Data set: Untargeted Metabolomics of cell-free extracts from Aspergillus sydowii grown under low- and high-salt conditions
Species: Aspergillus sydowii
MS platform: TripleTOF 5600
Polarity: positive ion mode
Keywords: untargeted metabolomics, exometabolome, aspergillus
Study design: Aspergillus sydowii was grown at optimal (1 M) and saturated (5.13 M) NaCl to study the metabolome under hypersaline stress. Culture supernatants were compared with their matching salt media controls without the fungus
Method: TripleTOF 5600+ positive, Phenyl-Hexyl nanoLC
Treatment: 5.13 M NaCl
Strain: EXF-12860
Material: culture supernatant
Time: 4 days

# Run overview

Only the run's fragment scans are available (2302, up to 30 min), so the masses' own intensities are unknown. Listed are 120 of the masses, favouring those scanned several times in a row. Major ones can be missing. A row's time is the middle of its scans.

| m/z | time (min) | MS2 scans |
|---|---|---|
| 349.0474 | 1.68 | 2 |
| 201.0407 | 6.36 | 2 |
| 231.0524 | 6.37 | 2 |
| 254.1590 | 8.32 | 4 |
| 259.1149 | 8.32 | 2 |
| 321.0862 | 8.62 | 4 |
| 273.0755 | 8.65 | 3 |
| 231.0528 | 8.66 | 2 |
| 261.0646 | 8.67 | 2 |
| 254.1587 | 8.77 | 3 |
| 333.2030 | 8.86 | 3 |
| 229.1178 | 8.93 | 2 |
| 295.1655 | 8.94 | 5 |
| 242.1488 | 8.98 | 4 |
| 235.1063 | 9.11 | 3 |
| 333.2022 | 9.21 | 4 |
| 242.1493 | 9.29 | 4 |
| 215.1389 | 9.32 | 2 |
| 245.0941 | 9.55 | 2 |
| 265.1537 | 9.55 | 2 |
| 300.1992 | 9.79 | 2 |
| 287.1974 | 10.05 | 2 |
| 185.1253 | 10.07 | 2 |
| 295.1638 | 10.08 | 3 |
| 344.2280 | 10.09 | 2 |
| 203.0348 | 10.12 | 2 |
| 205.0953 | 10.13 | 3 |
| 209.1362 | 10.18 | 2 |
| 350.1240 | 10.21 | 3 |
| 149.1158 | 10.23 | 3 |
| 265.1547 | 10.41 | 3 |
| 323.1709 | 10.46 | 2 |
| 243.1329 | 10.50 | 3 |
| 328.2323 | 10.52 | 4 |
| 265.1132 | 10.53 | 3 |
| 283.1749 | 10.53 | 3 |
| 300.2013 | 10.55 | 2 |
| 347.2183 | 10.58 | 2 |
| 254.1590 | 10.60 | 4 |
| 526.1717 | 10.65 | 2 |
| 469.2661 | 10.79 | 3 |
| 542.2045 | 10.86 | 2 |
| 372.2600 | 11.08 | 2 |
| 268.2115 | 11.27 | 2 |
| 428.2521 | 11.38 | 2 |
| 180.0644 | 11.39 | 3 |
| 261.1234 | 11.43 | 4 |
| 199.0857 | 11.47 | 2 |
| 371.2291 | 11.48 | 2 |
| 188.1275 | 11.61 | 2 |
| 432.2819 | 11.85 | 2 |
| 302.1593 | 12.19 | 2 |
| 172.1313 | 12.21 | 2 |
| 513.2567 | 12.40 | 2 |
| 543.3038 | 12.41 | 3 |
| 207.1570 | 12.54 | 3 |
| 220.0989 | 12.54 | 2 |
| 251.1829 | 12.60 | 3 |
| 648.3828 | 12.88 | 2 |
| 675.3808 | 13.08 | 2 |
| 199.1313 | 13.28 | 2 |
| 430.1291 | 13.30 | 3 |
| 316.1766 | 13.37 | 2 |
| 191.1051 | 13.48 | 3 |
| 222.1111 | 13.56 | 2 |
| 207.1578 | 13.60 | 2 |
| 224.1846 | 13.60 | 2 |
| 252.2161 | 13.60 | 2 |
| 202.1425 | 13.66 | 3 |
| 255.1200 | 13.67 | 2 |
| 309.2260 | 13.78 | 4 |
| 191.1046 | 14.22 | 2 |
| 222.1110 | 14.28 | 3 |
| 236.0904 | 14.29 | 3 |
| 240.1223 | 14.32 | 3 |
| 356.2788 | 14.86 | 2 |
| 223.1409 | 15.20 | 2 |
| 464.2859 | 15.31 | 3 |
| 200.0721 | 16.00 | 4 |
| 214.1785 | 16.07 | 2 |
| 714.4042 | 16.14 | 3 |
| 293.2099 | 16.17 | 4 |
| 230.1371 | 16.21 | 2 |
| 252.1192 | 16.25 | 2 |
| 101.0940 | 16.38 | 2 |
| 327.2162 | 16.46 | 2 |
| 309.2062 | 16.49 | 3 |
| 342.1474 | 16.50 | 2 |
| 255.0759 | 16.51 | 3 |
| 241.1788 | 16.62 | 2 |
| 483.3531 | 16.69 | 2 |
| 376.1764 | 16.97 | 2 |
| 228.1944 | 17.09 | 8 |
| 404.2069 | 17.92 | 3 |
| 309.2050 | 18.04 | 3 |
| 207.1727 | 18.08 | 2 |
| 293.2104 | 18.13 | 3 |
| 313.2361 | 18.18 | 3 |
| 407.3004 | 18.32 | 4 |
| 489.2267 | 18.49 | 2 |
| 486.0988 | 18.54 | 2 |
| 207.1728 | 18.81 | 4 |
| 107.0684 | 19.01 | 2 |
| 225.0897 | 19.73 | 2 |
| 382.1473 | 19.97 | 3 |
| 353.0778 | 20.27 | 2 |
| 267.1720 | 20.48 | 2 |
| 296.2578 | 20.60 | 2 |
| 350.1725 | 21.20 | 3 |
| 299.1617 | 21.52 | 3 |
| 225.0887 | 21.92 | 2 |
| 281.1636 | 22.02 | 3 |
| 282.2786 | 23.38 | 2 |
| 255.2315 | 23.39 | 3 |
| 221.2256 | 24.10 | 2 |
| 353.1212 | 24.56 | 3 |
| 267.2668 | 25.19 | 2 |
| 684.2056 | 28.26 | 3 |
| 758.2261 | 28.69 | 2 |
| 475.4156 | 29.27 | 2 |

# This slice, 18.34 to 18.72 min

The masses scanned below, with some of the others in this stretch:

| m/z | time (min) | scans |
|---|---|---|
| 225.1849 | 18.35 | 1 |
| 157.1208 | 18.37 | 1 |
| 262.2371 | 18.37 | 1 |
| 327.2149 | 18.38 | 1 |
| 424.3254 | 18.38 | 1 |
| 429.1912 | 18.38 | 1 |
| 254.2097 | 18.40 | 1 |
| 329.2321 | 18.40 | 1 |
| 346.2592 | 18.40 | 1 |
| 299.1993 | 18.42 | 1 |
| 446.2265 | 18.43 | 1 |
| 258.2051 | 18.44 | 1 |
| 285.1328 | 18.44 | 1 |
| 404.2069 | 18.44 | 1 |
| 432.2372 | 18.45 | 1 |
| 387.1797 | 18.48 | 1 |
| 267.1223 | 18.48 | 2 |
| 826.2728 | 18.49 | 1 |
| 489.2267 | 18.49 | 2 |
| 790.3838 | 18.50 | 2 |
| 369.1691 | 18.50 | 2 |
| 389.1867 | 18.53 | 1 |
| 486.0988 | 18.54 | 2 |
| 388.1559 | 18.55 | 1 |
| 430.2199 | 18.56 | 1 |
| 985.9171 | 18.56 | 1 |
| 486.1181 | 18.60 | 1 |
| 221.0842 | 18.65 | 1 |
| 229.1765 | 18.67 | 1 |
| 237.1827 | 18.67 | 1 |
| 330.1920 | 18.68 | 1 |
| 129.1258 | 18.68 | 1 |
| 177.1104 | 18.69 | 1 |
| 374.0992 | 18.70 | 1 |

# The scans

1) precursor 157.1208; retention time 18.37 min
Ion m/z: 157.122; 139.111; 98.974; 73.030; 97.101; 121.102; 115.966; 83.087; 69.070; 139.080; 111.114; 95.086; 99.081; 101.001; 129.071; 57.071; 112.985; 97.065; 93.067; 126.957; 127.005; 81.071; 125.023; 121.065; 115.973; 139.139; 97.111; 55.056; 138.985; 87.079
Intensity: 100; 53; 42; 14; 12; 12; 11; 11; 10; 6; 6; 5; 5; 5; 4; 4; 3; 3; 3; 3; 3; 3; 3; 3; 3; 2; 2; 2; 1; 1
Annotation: Likely formula C9H16O2 ([M+H]+, ion C9H17O2+). Class: Lactones.
Fragment ions:
157.122 C9H17O2+ precursor
139.111 C9H15O+ loss of H2O
121.102 C9H13+ loss of 2 H2O
99.081 C6H11O+ loss of C3H6O
97.101 C7H13+ loss of C2H4O2
97.065 C6H9O+ loss of C3H8O
95.086 C7H11+ loss of C2H6O2
83.087 C6H11+ loss of C3H6O2
81.071 C6H9+ loss of C3H8O2
73.030 C3H5O2+ loss of C6H12
69.070 C5H9+ loss of C4H8O2
57.071 C4H9+ loss of C5H8O2
Candidates for C9H16O2 [M+H]+, with the chance of each:
Delta-nonalactone, CCCCC1CCCC(=O)O1, p=22%
-Nonanolactone, CCCCCC1CCC(=O)O1, p=6%
Ethyl 4-heptenoate, CCC=CCCC(=O)OCC, p=5%
7-propan-2-yloxepan-2-one, CC(C)C1CCCCC(=O)O1, p=3%
ethyl 2-heptenoate, CCCCC=CC(=O)OCC, p=3%
not listed, p=61%

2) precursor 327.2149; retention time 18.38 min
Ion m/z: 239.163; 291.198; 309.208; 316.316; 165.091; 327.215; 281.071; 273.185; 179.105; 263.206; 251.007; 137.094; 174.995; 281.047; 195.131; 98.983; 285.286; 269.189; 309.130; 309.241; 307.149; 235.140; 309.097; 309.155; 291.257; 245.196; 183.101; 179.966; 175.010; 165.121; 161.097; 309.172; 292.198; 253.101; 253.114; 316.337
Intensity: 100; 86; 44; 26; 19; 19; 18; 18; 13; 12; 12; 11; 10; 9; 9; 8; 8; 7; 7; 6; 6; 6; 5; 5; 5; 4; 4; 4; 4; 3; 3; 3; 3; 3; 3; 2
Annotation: Best ion formula, uncertain: C18H31O5+. This scan alone may not settle the call.
Fragment ions:
327.215 C18H31O5+ precursor
309.208 C18H29O4+ loss of H2O
291.198 C18H27O3+ loss of 2 H2O
273.185 C18H25O2+ loss of 3 H2O
239.163 C14H23O3+ loss of C4H8O2
179.105 C11H15O2+ loss of C7H16O3
165.091 C10H13O2+ loss of C8H18O3

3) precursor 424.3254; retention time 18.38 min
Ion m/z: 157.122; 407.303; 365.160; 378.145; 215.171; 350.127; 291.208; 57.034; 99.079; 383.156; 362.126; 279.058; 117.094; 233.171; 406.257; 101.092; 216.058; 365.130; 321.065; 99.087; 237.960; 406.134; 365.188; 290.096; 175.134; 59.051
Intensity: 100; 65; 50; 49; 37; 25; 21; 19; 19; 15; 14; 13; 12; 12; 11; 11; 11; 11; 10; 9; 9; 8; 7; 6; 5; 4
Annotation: Best ion formula, uncertain: C21H46NO7+. This scan alone may not settle the call. Some main peaks are unassigned, so the spectrum may be mixed.

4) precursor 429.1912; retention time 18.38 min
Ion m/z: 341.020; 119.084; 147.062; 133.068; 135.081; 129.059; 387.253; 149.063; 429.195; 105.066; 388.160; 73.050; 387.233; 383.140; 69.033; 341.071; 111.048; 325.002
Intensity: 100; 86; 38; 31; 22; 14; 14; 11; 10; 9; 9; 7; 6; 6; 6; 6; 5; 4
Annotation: Best ion formula, uncertain: C24H29O7+. This scan alone may not settle the call.

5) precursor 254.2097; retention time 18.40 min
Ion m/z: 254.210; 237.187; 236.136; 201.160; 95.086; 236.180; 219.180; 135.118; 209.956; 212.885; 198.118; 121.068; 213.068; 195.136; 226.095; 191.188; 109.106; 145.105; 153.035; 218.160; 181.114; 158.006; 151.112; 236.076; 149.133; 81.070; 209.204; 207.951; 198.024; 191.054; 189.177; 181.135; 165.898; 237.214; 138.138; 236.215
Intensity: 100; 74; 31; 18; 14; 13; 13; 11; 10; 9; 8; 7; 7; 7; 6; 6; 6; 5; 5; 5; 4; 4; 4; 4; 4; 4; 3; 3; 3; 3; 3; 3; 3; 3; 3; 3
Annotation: Best ion formula, uncertain: C15H28NO2+.
Fragment ions:
254.210 C15H28NO2+ precursor
237.187 C15H25O2+ loss of NH3
151.112 C10H15O+ loss of C5H13NO
149.133 C11H17+ loss of C4H11NO2
135.118 C10H15+ loss of C5H13NO2
95.086 C7H11+ loss of C8H17NO2
81.070 C6H9+ loss of C9H19NO2

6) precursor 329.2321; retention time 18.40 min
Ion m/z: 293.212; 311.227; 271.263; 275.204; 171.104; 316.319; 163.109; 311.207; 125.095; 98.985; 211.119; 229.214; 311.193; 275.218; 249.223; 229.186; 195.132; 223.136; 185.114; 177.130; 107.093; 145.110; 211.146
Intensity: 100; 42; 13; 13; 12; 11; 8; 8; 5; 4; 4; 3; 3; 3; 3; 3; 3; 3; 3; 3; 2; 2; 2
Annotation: Best ion formula, uncertain: C18H33O5+.
Fragment ions:
293.212 C18H29O3+ loss of 2 H2O
275.204 C18H27O2+ loss of 3 H2O
171.104 C9H15O3+ loss of C9H18O2
125.095 C8H13O+

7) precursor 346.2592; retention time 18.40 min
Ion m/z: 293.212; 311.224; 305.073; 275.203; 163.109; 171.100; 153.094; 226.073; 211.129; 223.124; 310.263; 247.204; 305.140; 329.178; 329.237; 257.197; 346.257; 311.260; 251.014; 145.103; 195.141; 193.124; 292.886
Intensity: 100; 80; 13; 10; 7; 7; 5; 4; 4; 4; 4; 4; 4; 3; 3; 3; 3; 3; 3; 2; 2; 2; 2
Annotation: Best ion formula, uncertain: C18H36NO5+.
Fragment ions:
346.257 C18H36NO5+ precursor
311.224 C18H31O4+ loss of H2O + NH3
293.212 C18H29O3+ loss of 2 H2O + NH3
275.203 C18H27O2+
171.100 C9H15O3+ loss of C9H21NO2

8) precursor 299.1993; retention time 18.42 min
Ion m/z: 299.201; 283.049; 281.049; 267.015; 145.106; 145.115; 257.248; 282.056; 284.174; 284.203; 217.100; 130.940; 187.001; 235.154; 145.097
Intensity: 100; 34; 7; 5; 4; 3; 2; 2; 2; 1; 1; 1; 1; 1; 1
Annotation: Best ion formula, uncertain: C20H27O2+. This scan alone may not settle the call.

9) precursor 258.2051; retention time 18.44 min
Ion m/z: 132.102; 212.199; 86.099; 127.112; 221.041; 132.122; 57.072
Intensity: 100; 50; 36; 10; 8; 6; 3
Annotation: Likely formula C14H27NO3 ([M+H]+, ion C14H28NO3+). Class: Carboxylic acids and derivatives.
Fragment ions:
212.199 C13H26NO+ loss of CH2O2
132.102 C6H14NO2+ loss of C8H14O
127.112 C8H15O+ loss of C6H13NO2
Candidates for C14H27NO3 [M+H]+, with the chance of each:
Leu-C8:0, CCCCCCCC(=O)NC(CC(C)C)C(=O)O, p=14%
3-methyl-2-(octanoylamino)pentanoic acid, CCCCCCCC(=O)NC(C(=O)O)C(C)CC (in silico), p=6%
not listed, p=80%

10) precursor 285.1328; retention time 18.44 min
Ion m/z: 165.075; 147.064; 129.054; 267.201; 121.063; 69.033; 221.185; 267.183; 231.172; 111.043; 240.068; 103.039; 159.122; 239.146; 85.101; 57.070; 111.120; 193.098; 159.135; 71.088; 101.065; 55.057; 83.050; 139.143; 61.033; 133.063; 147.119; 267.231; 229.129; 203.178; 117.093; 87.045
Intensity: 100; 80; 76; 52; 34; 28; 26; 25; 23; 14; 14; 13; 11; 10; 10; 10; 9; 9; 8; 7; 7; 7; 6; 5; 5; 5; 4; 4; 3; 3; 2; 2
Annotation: Best ion formula, uncertain: C14H21O6+.
Fragment ions:
165.075 C6H13O5+ loss of C8H8O
147.064 C6H11O4+ loss of C8H10O2
133.063 C9H9O+ loss of C5H12O5
129.054 C6H9O3+ loss of C8H12O3
111.043 C6H7O2+ loss of C8H14O4
103.039 C4H7O3+ loss of C10H14O3
85.101 C6H13+
83.050 C5H7O+
69.033 C4H5O+
57.070 C4H9+

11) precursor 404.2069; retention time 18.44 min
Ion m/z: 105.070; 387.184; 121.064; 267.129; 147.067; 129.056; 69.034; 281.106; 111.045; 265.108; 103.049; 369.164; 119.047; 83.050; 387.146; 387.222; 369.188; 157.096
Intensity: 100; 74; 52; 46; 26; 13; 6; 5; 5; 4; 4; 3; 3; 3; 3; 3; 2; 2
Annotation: Composition C22H30NO6+; not identified further.
Fragment ions:
387.184 C22H27O6+ loss of NH3
281.106 C14H17O6+ loss of C8H13N
265.108 C14H17O5+ loss of C8H13NO
129.056 C6H9O3+
121.064 C8H9O+
111.045 C6H7O2+
105.070 C8H9+
69.034 C4H5O+

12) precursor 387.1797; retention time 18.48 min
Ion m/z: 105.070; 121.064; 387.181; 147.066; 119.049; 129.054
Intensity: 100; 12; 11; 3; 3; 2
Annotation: Tentatively Cc1ccc(C2OC3COC(c4ccc(C)cc4)OC3C(C(O)CO)O2)cc1 (C22H26O6, [M+H]+).
Fragment ions:
387.181 C22H27O6+ precursor
121.064 C8H9O+
105.070 C8H9+
Candidates for C22H26O6 [M+H]+, with the chance of each:
Cc1ccc(C2OC3COC(c4ccc(C)cc4)OC3C(C(O)CO)O2)cc1, p=66%
Cc1ccccc1C1OC2COC(c3ccccc3C)OC2C(C(O)CO)O1, p=3%
not listed, p=31%

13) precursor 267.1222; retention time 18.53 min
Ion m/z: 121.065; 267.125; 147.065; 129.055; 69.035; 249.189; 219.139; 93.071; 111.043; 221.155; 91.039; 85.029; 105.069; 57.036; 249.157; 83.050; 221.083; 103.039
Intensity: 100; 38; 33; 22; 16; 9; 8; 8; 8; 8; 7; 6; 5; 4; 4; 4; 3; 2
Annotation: Composition C14H19O5+; not identified further.
Fragment ions:
267.125 C14H19O5+ precursor
147.065 C6H11O4+ loss of C8H8O
129.055 C6H9O3+ loss of C8H10O2
121.065 C8H9O+ loss of C6H10O4
111.043 C6H7O2+ loss of C8H12O3
105.069 C8H9+ loss of C6H10O5
93.071 C7H9+ loss of C7H10O5
91.039 C3H7O3+ loss of C11H12O2
85.029 C4H5O2+ loss of C10H14O3
69.035 C4H5O+ loss of C10H14O4
Candidates for C14H20O6 [M+H-H2O]+, with the chance of each:
Cc1ccc(C2OC(CO)C(O)C(C(O)CO)O2)cc1, p=6%
Cc1ccc(C2OCC(O)C(C(O)C(O)CO)O2)cc1, p=6%
not listed, p=88%

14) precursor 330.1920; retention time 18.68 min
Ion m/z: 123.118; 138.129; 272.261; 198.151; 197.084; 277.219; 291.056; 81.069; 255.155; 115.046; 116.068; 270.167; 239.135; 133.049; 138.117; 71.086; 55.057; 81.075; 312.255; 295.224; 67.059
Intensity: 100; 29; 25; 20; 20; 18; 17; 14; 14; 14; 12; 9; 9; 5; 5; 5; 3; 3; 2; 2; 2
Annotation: Likely formula C16H27NO6 ([M+H]+, ion C16H28NO6+).
Fragment ions:
270.167 C14H24NO4+ loss of C2H4O2
198.151 C11H20NO2+ loss of C5H8O4
138.129 C9H16N+ loss of C7H12O6
133.049 C5H9O4+ loss of C11H19NO2
123.118 C9H15+
81.069 C6H9+
71.086 C5H11+

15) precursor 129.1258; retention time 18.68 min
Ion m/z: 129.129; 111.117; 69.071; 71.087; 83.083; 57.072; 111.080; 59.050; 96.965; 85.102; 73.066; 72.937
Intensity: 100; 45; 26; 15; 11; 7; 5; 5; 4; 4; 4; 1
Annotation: Composition C8H17O+; not identified further.
Fragment ions:
129.129 C8H17O+ precursor
111.117 C8H15+ loss of H2O
85.102 C6H13+ loss of C2H4O
73.066 C4H9O+ loss of C4H8
71.087 C5H11+ loss of C3H6O
69.071 C5H9+ loss of C3H8O
59.050 C3H7O+ loss of C5H10

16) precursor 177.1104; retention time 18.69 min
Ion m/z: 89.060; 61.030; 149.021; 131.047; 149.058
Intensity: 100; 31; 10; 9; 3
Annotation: Composition C8H17O4+; not identified further.
Fragment ions:
89.060 C4H9O2+ loss of C4H8O2
61.030 C2H5O2+ loss of C6H12O2

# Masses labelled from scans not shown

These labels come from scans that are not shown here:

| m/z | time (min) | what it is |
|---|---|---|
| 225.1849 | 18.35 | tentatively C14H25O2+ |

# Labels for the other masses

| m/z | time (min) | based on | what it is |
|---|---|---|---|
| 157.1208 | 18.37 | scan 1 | probably C9H16O2 [M+H]+ |
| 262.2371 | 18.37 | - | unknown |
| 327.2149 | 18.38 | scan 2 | tentatively C18H31O5+ |
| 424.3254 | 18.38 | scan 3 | tentatively C21H46NO7+ (the spectrum may be mixed) |
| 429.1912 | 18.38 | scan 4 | tentatively C24H29O7+ |
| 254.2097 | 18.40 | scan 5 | tentatively C15H28NO2+ |
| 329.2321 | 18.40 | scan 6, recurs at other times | tentatively C18H33O5+ (perhaps background, or a peak's tail) |
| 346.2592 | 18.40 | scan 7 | tentatively C18H36NO5+ |
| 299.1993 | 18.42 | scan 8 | tentatively C20H27O2+ |
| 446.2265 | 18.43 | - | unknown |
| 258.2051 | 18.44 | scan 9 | probably C14H27NO3 [M+H]+ |
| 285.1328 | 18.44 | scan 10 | tentatively C14H21O6+ |
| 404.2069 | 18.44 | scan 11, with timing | probably [M+NH4]+ of the molecule that gives 387.1797 (C22H26O6) |
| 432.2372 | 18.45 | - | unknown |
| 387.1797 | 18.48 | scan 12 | tentatively Cc1ccc(C2OC3COC(c4ccc(C)cc4)OC3C(C(O)CO)O2)cc1, C22H26O6 [M+H]+ |
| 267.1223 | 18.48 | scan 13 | C14H19O5+ |
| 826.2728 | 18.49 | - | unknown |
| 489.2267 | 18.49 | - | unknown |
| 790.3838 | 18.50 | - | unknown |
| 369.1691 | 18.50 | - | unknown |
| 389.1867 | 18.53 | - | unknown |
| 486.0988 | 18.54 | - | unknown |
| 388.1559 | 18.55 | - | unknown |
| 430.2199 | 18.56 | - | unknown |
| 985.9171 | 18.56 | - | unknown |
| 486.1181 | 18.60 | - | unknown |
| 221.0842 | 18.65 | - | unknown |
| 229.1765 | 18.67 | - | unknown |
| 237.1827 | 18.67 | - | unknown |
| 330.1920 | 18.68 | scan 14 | probably C16H27NO6 [M+H]+ |
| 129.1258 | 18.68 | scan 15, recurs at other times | C8H17O+ (perhaps background, or a peak's tail) |
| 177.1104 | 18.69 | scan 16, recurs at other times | C8H17O4+ (perhaps background, or a peak's tail) |
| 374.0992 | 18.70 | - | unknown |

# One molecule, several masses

- At 18.48 min, 2 masses probably come from one molecule, tentatively Cc1ccc(C2OC3COC(c4ccc(C)cc4)OC3C(C(O)CO)O2)cc1 (C22H26O6): 387.1797 [M+H]+ and 404.2069 [M+NH4]+.